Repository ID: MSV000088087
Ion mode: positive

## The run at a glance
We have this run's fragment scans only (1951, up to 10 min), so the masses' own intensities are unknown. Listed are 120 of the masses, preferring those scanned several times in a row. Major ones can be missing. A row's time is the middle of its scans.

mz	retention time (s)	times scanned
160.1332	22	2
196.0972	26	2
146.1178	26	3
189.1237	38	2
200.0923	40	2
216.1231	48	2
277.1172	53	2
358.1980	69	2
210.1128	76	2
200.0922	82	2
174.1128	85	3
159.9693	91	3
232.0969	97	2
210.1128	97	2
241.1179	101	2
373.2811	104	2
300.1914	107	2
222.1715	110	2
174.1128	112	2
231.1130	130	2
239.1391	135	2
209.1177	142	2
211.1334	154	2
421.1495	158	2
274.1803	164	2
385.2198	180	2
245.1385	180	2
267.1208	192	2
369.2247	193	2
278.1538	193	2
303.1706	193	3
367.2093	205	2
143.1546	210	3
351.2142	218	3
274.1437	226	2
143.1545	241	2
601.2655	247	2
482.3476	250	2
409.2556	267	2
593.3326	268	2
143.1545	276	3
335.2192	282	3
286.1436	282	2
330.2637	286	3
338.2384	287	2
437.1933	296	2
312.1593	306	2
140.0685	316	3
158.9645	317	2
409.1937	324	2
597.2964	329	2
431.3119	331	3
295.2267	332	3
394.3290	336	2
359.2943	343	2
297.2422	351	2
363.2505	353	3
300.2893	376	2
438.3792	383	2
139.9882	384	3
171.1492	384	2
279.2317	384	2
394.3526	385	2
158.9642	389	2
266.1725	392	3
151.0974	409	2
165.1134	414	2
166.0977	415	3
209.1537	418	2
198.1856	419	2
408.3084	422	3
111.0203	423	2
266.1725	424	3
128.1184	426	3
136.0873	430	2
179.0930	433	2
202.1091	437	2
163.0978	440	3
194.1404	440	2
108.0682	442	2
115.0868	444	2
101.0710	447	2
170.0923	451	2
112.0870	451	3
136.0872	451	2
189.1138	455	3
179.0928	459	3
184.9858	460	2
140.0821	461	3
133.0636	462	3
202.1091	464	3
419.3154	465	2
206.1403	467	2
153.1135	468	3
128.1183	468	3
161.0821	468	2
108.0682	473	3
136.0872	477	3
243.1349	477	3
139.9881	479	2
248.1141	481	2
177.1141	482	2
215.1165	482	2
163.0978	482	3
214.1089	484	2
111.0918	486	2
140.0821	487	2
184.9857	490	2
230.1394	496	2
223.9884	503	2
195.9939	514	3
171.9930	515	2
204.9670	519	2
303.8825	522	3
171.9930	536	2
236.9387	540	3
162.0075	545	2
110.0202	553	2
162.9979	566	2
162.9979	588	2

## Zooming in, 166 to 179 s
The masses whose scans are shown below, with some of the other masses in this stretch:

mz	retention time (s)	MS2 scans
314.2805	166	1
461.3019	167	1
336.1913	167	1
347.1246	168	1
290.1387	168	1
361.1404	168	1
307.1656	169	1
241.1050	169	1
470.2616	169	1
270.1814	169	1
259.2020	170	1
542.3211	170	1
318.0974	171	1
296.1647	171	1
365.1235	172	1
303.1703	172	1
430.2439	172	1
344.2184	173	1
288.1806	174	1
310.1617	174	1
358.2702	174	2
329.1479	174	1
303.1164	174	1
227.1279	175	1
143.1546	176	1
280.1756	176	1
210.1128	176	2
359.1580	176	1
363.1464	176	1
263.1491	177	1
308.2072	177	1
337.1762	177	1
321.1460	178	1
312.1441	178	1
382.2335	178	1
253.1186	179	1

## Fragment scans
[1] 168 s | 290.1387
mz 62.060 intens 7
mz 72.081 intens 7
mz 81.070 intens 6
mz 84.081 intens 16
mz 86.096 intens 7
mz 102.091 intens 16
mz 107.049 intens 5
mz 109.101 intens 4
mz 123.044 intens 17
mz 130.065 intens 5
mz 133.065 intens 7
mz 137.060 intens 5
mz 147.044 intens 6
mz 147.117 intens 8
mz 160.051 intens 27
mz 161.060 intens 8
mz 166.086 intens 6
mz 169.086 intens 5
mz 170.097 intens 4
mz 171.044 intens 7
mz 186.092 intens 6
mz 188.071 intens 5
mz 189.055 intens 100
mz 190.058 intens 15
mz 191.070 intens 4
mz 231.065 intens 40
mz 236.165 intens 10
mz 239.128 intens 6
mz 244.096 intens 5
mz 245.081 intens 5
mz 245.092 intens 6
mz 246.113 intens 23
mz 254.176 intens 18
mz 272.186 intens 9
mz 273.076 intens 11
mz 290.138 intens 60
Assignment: The ion is C16H20NO4+. Another ion of the same compound would help confirm this.
Peak formulas, by exact mass:
- 62.060 C2H8NO+
- 72.081 C4H10N+
- 81.070 C6H9+
- 84.081 C5H10N+
- 86.096 C5H12N+
- 102.091 C5H12NO+
- 107.049 C7H7O+
- 109.101 C8H13+
- 123.044 C7H7O2+
- 130.065 C9H8N+
- 133.065 C9H9O+
- 137.060 C8H9O2+
- 147.044 C9H7O2+
- 147.117 C11H15+
- 161.060 C10H9O2+
- 166.086 C9H12NO2+
- 169.086 C9H13O3+
- 170.097 C12H12N+
- 171.044 C11H7O2+
- 186.092 C12H12NO+
- 188.071 C11H10NO2+
- 189.055 C11H9O3+
- 191.070 C11H11O3+ loss of C5H9NO
- 231.065 C13H11O4+ loss of C3H9N
- 244.096 C14H14NO3+ loss of C2H6O
- 245.081 C14H13O4+ loss of C2H7N
- 246.113 C14H16NO3+ loss of C2H4O
- 290.138 C16H20NO4+ (precursor)

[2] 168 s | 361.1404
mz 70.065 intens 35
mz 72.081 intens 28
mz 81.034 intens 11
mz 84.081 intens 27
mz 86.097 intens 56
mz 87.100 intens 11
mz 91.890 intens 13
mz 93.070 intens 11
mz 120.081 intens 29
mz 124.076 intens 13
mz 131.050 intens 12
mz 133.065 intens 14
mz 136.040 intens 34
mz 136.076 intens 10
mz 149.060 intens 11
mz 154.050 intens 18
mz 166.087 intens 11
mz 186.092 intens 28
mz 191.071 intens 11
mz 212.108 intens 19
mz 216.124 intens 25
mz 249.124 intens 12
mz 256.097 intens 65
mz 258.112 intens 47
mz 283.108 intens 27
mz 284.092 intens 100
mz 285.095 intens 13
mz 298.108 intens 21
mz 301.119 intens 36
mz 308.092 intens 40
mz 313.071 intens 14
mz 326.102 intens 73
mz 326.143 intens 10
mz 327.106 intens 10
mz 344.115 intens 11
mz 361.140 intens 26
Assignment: Ion formula probably C18H21N2O6+. A better scan would help confirm this.
Peak formulas, by exact mass:
- 70.065 C4H8N+
- 72.081 C4H10N+
- 81.034 C5H5O+
- 84.081 C5H10N+
- 86.097 C5H12N+
- 93.070 C7H9+
- 120.081 C8H10N+
- 124.076 C7H10NO+
- 131.050 C9H7O+
- 133.065 C9H9O+
- 136.040 C7H6NO2+
- 136.076 C8H10NO+
- 149.060 C9H9O2+
- 154.050 C7H8NO3+
- 166.087 C9H12NO2+
- 186.092 C12H12NO+
- 191.071 C11H11O3+
- 212.108 C14H14NO+
- 249.124 C13H17N2O3+
- 256.097 C15H14NO3+
- 258.112 C15H16NO3+
- 283.108 C16H15N2O3+ loss of C2H6O3
- 284.092 C16H14NO4+ loss of C2H7NO2
- 298.108 C17H16NO4+ loss of CH5NO2
- 301.119 C16H17N2O4+ loss of C2H4O2
- 308.092 C18H14NO4+ loss of 2 H2O + NH3
- 326.102 C18H16NO5+ loss of H2O + NH3
- 361.140 C18H21N2O6+ (precursor)

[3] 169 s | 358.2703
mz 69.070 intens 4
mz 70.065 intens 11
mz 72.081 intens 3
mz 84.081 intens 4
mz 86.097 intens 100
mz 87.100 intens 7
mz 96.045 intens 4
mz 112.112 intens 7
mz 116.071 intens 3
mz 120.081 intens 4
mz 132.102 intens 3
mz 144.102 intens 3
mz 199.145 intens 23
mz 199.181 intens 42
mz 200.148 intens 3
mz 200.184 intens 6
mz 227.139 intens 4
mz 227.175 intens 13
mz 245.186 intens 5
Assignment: Ion C18H36N3O4+, likely [M+H]+ of C18H35N3O4; structure open.
Peak formulas, by exact mass:
- 70.065 C4H8N+
- 84.081 C5H10N+
- 86.097 C5H12N+
- 112.112 C7H14N+
- 120.081 C8H10N+
- 199.145 C10H19N2O2+
- 199.181 C11H23N2O+
- 227.139 C11H19N2O3+
- 227.175 C12H23N2O2+
- 245.186 C12H25N2O3+
Candidates for C18H35N3O4 [M+H]+, with the chance of each:
- 15% Leu-leu-leu, CC(C)CC(N)C(=O)NC(CC(C)C)C(=O)NC(CC(C)C)C(=O)O
- 4% Ile-Ile-Ile, CCC(C)C(N)C(=O)NC(C(=O)NC(C(=O)O)C(C)CC)C(C)CC
- 81% none of these

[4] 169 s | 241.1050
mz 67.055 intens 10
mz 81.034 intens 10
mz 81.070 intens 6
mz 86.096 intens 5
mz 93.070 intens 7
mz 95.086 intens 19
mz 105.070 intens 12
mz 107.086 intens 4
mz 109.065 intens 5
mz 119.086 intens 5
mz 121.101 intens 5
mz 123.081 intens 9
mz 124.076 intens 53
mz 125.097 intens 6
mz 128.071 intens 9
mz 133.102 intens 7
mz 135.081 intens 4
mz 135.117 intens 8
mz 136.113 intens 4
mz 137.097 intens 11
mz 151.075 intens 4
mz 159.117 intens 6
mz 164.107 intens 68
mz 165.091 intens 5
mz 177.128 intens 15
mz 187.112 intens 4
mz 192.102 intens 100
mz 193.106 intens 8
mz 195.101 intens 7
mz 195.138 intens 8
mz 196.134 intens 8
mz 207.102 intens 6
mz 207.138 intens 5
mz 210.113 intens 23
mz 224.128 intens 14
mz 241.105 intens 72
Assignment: By mass alone: 164.107 C10H14NO+, 125.097 C8H13O+, 124.076 C7H10NO+, 105.070 C8H9+, 95.086 C7H11+, 81.070 C6H9+, 67.055 C5H7+.

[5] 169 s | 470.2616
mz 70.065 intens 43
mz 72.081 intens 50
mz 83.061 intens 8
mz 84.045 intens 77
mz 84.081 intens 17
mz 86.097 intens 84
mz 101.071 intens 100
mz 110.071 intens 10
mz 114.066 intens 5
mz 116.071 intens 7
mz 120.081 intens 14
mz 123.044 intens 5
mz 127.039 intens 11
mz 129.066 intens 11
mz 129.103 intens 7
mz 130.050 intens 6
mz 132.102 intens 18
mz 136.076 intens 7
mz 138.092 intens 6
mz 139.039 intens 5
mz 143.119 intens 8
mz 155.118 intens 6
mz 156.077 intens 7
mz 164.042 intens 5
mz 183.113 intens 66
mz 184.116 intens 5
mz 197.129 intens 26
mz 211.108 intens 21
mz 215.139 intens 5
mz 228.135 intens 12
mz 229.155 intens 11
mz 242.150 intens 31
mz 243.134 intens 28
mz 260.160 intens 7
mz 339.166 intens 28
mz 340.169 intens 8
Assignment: Ion C21H36N5O7+, likely [M+H]+ of C21H35N5O7; structure open. Likely class: Polypeptides.
Peak formulas, by exact mass:
- 70.065 C4H8N+
- 72.081 C4H10N+
- 83.061 C4H7N2+
- 84.045 C4H6NO+
- 84.081 C5H10N+
- 86.097 C5H12N+
- 101.071 C4H9N2O+
- 110.071 C5H8N3+
- 114.066 C4H8N3O+
- 116.071 C5H10NO2+
- 120.081 C8H10N+
- 123.044 C7H7O2+
- 127.039 C6H7O3+
- 129.066 C5H9N2O2+
- 129.103 C6H13N2O+
- 130.050 C5H8NO3+
- 132.102 C6H14NO2+
- 136.076 C8H10NO+
- 138.092 C8H12NO+
- 139.039 C7H7O3+
- 143.119 C7H15N2O+
- 155.118 C8H15N2O+
- 156.077 C6H10N3O2+
- 183.113 C9H15N2O2+
- 197.129 C10H17N2O2+
- 211.108 C10H15N2O3+
- 215.139 C10H19N2O3+
- 228.135 C10H18N3O3+
- 229.155 C11H21N2O3+
- 242.150 C11H20N3O3+
- 243.134 C11H19N2O4+
- 260.160 C11H22N3O4+
- 339.166 C15H23N4O5+

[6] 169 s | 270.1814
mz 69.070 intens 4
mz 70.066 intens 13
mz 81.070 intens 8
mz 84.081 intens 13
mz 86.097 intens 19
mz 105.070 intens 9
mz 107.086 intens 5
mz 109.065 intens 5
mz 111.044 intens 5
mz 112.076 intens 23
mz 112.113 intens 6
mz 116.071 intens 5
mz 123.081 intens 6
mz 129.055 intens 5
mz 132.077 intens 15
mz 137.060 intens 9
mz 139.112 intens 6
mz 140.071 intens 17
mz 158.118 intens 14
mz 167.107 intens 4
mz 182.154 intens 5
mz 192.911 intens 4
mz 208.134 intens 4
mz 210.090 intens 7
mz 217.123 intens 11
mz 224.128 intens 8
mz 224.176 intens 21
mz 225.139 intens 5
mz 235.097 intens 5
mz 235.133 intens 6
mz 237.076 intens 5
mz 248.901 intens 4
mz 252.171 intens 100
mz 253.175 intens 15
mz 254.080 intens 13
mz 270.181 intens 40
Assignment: Ion formula probably C13H24N3O3+.
Peak formulas, by exact mass:
- 69.070 C5H9+
- 70.066 C4H8N+
- 81.070 C6H9+
- 84.081 C5H10N+
- 86.097 C5H12N+
- 105.070 C8H9+
- 107.086 C8H11+
- 109.065 C7H9O+
- 111.044 C6H7O2+
- 112.076 C6H10NO+
- 112.113 C7H14N+
- 116.071 C5H10NO2+
- 123.081 C8H11O+
- 129.055 C6H9O3+
- 132.077 C4H10N3O2+
- 137.060 C8H9O2+
- 139.112 C9H15O+
- 140.071 C7H10NO2+
- 158.118 C8H16NO2+
- 167.107 C10H15O2+
- 182.154 C11H20NO+ loss of C2H4N2O2
- 224.128 C12H18NO3+ loss of CH6N2
- 224.176 C12H22N3O+ loss of CH2O2
- 252.171 C13H22N3O2+ loss of H2O
- 270.181 C13H24N3O3+ (precursor)

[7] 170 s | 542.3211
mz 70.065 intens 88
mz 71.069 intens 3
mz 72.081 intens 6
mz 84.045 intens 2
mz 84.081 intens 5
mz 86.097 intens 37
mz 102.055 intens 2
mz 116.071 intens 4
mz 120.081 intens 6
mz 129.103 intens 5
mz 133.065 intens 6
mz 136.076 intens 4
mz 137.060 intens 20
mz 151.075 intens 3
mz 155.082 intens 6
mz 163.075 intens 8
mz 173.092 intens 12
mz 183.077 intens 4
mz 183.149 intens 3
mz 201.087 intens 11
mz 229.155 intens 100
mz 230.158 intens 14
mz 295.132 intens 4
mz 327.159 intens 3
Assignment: Ion formula probably C25H44N5O8+.
Peak formulas, by exact mass:
- 70.065 C4H8N+
- 72.081 C4H10N+
- 84.081 C5H10N+
- 86.097 C5H12N+
- 120.081 C8H10N+
- 129.103 C6H13N2O+
- 133.065 C9H9O+
- 137.060 C8H9O2+
- 155.082 C7H11N2O2+
- 163.075 C10H11O2+
- 173.092 C7H13N2O3+
- 183.077 C8H11N2O3+
- 201.087 C8H13N2O4+
- 229.155 C11H21N2O3+
- 295.132 C19H19O3+

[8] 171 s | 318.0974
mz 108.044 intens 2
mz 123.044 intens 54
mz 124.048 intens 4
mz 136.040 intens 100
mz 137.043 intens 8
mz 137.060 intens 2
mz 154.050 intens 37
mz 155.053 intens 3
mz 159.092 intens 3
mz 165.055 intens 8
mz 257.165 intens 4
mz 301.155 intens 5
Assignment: Ion C16H16NO6+, likely [M+H]+ of C16H15NO6; structure open. Likely class: Benzene and substituted derivatives.
Peak formulas, by exact mass:
- 123.044 C7H7O2+
- 136.040 C7H6NO2+
- 154.050 C7H8NO3+
- 165.055 C9H9O3+

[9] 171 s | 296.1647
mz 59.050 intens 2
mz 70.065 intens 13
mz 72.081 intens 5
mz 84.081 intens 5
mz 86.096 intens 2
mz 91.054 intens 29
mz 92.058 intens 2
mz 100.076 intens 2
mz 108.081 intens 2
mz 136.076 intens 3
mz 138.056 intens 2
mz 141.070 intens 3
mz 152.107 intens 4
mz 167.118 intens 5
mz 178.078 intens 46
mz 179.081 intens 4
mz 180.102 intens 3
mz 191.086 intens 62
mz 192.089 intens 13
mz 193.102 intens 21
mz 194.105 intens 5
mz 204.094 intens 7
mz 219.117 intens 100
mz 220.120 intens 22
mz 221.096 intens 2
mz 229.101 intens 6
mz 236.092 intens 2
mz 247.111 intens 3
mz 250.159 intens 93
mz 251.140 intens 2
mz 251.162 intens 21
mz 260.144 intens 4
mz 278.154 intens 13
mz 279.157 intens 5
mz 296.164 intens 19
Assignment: Ion C19H22NO2+, likely [M+H]+ of C19H21NO2; structure open.
Peak formulas, by exact mass:
- 70.065 C4H8N+
- 72.081 C4H10N+
- 84.081 C5H10N+
- 91.054 C7H7+
- 178.078 C14H10+•
- 191.086 C15H11+
- 193.102 C15H13+
- 219.117 C17H15+ loss of C2H7NO2
- 229.101 C18H13+
- 250.159 C18H20N+ loss of CH2O2
- 278.154 C19H20NO+ loss of H2O
- 296.164 C19H22NO2+ (precursor)
Candidates for C19H21NO2 [M+H]+, with the chance of each:
- 8% CNCCCC1(C(=O)O)c2ccccc2Cc2ccccc21 (in silico)
- 6% CNCCCC12OC(c3ccccc31)C(O)c1ccccc12
- 86% none of these

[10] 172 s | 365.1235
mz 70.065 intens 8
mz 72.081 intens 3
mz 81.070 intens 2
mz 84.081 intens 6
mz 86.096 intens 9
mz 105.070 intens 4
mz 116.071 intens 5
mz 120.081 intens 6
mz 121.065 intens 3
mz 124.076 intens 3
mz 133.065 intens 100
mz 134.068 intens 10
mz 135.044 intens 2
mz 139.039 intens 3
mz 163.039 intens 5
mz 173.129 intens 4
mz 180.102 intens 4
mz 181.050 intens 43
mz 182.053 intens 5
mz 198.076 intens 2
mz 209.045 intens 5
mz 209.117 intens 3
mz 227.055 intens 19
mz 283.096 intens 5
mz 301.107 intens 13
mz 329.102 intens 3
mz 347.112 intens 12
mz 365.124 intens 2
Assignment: Losses from the precursor: H2O to 347.112, CH2O2 + H2O to 301.107. By mass alone: 120.081 C8H10N+, 86.096 C5H12N+, 84.081 C5H10N+, 70.065 C4H8N+.

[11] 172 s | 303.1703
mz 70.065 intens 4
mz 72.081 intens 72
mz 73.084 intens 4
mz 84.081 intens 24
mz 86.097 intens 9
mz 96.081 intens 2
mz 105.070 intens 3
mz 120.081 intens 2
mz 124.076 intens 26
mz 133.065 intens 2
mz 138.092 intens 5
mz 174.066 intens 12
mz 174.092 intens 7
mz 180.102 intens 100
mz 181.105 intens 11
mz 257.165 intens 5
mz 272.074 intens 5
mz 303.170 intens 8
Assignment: Ion formula probably C17H23N2O3+. The call may need more than this one scan.
Peak formulas, by exact mass:
- 72.081 C4H10N+
- 84.081 C5H10N+
- 86.097 C5H12N+
- 124.076 C7H10NO+
- 138.092 C8H12NO+
- 174.092 C11H12NO+
- 180.102 C10H14NO2+
- 257.165 C16H21N2O+ loss of CH2O2
- 303.170 C17H23N2O3+ (precursor)
Candidates for C17H22N2O3 [M+H]+, with the chance of each:
- 13% CCC1=C(C)C(=O)NC1=Cc1[nH]c(C)c(CCC(=O)O)c1C
- 3% CCC1=C(CC)C(=Cc2[nH]cc(CCC(=O)O)c2C)NC1=O
- 84% none of these

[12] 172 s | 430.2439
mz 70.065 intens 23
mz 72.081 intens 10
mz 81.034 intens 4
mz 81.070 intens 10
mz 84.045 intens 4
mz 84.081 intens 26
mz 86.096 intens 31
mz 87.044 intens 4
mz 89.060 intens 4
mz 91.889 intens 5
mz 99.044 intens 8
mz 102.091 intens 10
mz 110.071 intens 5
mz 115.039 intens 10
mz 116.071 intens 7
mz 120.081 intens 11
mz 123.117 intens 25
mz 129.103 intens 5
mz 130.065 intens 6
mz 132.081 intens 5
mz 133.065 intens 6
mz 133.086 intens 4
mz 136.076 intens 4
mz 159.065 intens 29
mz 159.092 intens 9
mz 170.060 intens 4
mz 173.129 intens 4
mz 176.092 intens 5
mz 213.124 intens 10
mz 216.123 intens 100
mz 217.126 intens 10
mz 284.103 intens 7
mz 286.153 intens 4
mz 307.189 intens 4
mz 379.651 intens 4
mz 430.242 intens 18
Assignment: Ion formula probably C21H36NO8+.
Peak formulas, by exact mass:
- 70.065 C4H8N+
- 72.081 C4H10N+
- 81.070 C6H9+
- 84.045 C4H6NO+
- 84.081 C5H10N+
- 86.096 C5H12N+
- 87.044 C4H7O2+
- 89.060 C4H9O2+
- 99.044 C5H7O2+
- 102.091 C5H12NO+
- 115.039 C5H7O3+
- 116.071 C5H10NO2+
- 120.081 C8H10N+
- 123.117 C9H15+
- 130.065 C9H8N+
- 132.081 C9H10N+
- 133.065 C9H9O+
- 136.076 C8H10NO+
- 159.065 C7H11O4+
- 170.060 C11H8NO+
- 176.092 C7H14NO4+
- 216.123 C10H18NO4+
- 430.242 C21H36NO8+ (precursor)
Candidates for C21H35NO8 [M+H]+, with the chance of each:
- 14% CC1(C)CC(OC(=O)CCCC(=O)O)CC(C)(C)N1CCOC(=O)CCCC(=O)O (in silico)
- 86% none of these

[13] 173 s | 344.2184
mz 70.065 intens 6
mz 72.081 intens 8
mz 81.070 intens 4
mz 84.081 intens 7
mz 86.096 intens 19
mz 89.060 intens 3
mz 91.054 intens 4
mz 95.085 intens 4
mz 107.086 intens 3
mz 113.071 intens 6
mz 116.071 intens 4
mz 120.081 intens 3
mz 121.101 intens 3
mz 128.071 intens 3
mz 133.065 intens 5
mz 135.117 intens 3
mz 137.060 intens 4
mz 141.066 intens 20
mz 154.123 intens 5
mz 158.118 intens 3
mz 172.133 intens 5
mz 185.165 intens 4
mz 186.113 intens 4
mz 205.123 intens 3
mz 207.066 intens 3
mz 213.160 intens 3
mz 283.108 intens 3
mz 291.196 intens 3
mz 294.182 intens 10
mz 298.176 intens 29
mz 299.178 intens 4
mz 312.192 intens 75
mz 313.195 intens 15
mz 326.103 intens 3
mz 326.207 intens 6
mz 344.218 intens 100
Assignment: Ion formula probably C16H30N3O5+.
Peak formulas, by exact mass:
- 70.065 C4H8N+
- 72.081 C4H10N+
- 81.070 C6H9+
- 84.081 C5H10N+
- 86.096 C5H12N+
- 89.060 C4H9O2+
- 91.054 C7H7+
- 95.085 C7H11+
- 113.071 C5H9N2O+
- 116.071 C5H10NO2+
- 121.101 C9H13+
- 128.071 C6H10NO2+
- 133.065 C9H9O+
- 137.060 C8H9O2+
- 141.066 C6H9N2O2+
- 154.123 C9H16NO+
- 172.133 C9H18NO2+
- 185.165 C10H21N2O+
- 186.113 C9H16NO3+
- 294.182 C15H24N3O3+
- 298.176 C14H24N3O4+ loss of C2H6O
- 312.192 C15H26N3O4+ loss of CH4O
- 326.207 C16H28N3O4+ loss of H2O
- 344.218 C16H30N3O5+ (precursor)

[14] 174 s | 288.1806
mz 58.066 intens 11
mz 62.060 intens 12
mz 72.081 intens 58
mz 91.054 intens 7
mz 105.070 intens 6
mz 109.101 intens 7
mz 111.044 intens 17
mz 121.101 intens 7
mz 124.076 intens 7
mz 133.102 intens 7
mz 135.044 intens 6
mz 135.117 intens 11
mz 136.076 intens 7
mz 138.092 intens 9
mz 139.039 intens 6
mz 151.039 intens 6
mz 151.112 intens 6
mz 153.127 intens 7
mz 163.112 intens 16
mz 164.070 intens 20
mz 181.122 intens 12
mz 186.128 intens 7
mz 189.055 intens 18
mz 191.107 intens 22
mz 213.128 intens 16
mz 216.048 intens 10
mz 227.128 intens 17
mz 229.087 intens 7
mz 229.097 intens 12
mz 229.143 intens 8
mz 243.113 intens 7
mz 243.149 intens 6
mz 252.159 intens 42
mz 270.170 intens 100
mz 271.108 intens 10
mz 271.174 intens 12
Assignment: The ion is C14H26NO5+.
Peak formulas, by exact mass:
- 58.066 C3H8N+
- 62.060 C2H8NO+
- 72.081 C4H10N+
- 91.054 C7H7+
- 105.070 C8H9+
- 109.101 C8H13+
- 111.044 C6H7O2+
- 121.101 C9H13+
- 124.076 C7H10NO+
- 133.102 C10H13+
- 135.044 C8H7O2+
- 135.117 C10H15+
- 136.076 C8H10NO+
- 138.092 C8H12NO+
- 139.039 C7H7O3+
- 151.039 C8H7O3+
- 151.112 C10H15O+
- 153.127 C10H17O+
- 163.112 C11H15O+
- 181.122 C11H17O2+
- 186.128 C13H16N+
- 191.107 C12H15O2+
- 227.128 C12H19O4+ loss of C2H7NO
- 229.143 C12H21O4+ loss of C2H5NO
- 252.159 C14H22NO3+ loss of 2 H2O
- 270.170 C14H24NO4+ loss of H2O

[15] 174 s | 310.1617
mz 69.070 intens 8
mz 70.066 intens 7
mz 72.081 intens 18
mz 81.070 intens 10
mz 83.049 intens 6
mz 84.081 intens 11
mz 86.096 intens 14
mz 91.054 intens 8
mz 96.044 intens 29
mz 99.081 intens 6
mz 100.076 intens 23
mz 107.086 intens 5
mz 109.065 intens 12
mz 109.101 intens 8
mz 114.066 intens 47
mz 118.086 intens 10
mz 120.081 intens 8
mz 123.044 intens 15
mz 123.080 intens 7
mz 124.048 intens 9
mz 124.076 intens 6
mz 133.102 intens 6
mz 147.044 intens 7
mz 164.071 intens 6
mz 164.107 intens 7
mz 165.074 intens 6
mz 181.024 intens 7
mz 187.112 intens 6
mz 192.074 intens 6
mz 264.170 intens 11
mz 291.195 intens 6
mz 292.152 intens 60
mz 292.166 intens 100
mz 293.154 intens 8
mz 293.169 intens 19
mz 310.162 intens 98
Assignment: Ion formula probably C14H25NNaO5+. Another ion of the same compound would help confirm this.
Peak formulas, by exact mass:
- 69.070 C5H9+
- 70.066 C4H8N+
- 72.081 C4H10N+
- 81.070 C6H9+
- 83.049 C5H7O+
- 84.081 C5H10N+
- 86.096 C5H12N+
- 91.054 C7H7+
- 96.044 C5H6NO+
- 99.081 C6H11O+
- 100.076 C5H10NO+
- 107.086 C8H11+
- 109.065 C7H9O+
- 109.101 C8H13+
- 118.086 C5H12NO2+
- 120.081 C8H10N+
- 123.044 C7H7O2+
- 123.080 C8H11O+
- 124.076 C7H10NO+
- 133.102 C10H13+
- 147.044 C9H7O2+
- 164.071 C9H10NO2+
- 164.107 C10H14NO+
- 187.112 C13H15O+
- 292.152 C14H23NNaO4+ loss of H2O
- 310.162 C14H25NNaO5+ (precursor)

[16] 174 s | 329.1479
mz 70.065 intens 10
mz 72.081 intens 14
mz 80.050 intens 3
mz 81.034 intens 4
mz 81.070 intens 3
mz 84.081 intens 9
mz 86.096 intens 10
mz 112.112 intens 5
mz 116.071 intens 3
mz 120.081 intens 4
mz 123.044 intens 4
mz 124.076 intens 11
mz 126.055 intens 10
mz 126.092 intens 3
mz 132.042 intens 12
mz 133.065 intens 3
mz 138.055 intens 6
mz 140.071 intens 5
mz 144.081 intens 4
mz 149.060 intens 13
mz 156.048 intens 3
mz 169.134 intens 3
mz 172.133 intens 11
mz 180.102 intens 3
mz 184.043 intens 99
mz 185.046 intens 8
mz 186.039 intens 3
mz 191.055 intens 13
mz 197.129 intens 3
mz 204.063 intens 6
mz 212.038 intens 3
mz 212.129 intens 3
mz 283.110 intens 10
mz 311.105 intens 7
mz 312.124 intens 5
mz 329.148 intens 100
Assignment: Ion formula probably C16H22N2NaO4+. A better scan would help confirm this.

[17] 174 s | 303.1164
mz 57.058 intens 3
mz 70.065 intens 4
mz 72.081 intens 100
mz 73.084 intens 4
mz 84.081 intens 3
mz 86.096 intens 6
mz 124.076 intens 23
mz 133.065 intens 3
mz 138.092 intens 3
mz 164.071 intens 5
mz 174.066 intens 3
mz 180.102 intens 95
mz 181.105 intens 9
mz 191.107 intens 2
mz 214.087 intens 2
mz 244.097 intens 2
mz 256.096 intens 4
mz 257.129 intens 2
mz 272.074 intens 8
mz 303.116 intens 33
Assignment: Ion formula probably C16H19N2O2S+.
Peak formulas, by exact mass:
- 70.065 C4H8N+
- 72.081 C4H10N+
- 86.096 C5H12N+
- 124.076 C7H10NO+
- 164.071 C9H10NO2+
- 180.102 C10H14NO2+
- 272.074 C15H14NO2S+ loss of CH5N
- 303.116 C16H19N2O2S+ (precursor)

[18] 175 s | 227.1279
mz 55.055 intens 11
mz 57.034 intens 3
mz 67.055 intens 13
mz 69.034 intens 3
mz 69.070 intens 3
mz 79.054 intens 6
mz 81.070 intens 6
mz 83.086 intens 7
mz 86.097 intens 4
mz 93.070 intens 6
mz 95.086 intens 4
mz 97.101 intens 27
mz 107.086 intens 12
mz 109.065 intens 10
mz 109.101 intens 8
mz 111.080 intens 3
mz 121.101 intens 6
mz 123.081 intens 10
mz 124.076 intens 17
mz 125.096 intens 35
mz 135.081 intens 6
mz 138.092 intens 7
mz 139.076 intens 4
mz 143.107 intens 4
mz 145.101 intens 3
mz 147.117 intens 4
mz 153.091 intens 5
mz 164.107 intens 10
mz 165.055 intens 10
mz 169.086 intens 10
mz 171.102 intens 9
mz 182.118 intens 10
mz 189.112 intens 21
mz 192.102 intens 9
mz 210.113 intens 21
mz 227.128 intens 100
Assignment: Losses from the precursor: C5H8O4 to 95.086, C6H10O4 to 81.070. By mass alone: 171.102 C9H15O3+, 164.107 C10H14NO+, 153.091 C9H13O2+, 147.117 C11H15+, 143.107 C8H15O2+, 139.076 C8H11O2+, 135.081 C9H11O+, 125.096 C8H13O+, 123.081 C8H11O+, 121.101 C9H13+, 111.080 C7H11O+, 109.101 C8H13+, 109.065 C7H9O+, 107.086 C8H11+, 97.101 C7H13+, 95.086 C7H11+, 93.070 C7H9+, 86.097 C5H12N+, 83.086 C6H11+, 81.070 C6H9+, 79.054 C6H7+, 69.070 C5H9+, 69.034 C4H5O+, 67.055 C5H7+, 57.034 C3H5O+, 55.055 C4H7+.

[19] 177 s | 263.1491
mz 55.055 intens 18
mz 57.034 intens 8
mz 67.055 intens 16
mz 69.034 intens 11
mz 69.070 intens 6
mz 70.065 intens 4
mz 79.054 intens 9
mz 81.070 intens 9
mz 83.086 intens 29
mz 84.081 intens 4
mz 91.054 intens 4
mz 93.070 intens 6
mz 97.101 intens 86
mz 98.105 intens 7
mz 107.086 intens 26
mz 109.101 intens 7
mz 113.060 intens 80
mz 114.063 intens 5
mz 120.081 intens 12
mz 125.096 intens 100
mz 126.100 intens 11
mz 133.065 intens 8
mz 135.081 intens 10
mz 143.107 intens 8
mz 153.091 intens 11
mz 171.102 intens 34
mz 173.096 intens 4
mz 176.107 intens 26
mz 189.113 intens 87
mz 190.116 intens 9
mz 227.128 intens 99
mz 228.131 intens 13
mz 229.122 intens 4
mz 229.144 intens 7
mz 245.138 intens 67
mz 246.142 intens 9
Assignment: Level 3: C12H22O6 | [M+H]+ | MG 9:1;O2 or isomer. Only the carbons, unsaturation and extra oxygens of the chain are known. (monoacylglycerol).
Peak formulas, by exact mass:
- 55.055 C4H7+
- 57.034 C3H5O+
- 67.055 C5H7+
- 69.034 C4H5O+
- 69.070 C5H9+
- 79.054 C6H7+
- 81.070 C6H9+
- 83.086 C6H11+
- 91.054 C7H7+
- 93.070 C7H9+
- 97.101 C7H13+
- 107.086 C8H11+
- 109.101 C8H13+
- 125.096 C8H13O+
- 135.081 C9H11O+
- 143.107 C8H15O2+
- 153.091 C9H13O2+
- 171.102 C9H15O3+ loss of C3H8O3
- 189.113 C9H17O4+ loss of C3H6O2
- 227.128 C12H19O4+ loss of 2 H2O
- 245.138 C12H21O5+ loss of H2O

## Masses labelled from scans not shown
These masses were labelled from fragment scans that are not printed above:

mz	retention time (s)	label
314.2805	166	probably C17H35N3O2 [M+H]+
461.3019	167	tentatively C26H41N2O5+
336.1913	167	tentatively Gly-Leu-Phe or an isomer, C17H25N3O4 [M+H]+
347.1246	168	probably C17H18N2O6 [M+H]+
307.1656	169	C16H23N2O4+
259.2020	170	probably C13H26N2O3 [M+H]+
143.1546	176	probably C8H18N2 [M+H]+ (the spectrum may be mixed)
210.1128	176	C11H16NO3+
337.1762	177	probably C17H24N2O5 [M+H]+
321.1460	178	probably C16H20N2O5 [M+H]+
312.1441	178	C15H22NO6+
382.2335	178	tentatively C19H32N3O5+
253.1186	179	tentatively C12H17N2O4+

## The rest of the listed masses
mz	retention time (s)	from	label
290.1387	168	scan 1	probably C16H20NO4+
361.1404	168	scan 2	tentatively C18H21N2O6+
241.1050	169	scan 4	no label
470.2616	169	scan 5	probably C21H35N5O7 [M+H]+
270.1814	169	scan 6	tentatively C13H24N3O3+
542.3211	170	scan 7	tentatively C25H44N5O8+
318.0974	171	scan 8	probably C16H15NO6 [M+H]+
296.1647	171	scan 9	probably C19H21NO2 [M+H]+
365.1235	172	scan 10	no label
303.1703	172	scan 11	tentatively C17H23N2O3+
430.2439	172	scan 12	tentatively C21H36NO8+
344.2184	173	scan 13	tentatively C16H30N3O5+
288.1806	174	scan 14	C14H26NO5+
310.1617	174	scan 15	tentatively C14H25NNaO5+
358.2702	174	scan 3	probably C18H35N3O4 [M+H]+
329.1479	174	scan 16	tentatively C16H22N2NaO4+
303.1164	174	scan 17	tentatively C16H19N2O2S+
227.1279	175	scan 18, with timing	probably [M+H-2H2O]+ of the molecule that gives 263.1491 (tentatively MG 9:1;O2 or an isomer)
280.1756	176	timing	probably [M+NH4]+ of the molecule that gives 263.1491 (tentatively MG 9:1;O2 or an isomer)
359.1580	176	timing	probably [M+Na]+ of the molecule that gives 337.1762 (C17H24N2O5)
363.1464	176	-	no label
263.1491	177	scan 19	tentatively MG 9:1;O2 or an isomer, C12H22O6 [M+H]+
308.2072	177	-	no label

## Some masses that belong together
- At 177 s, 3 masses probably come from one molecule, tentatively MG 9:1;O2 or an isomer (C12H22O6): 263.1491 [M+H]+, 280.1756 [M+NH4]+ and 227.1279 [M+H-2H2O]+.
- At 177 s, 2 masses probably come from one molecule, C17H24N2O5: 337.1762 [M+H]+ and 359.1580 [M+Na]+.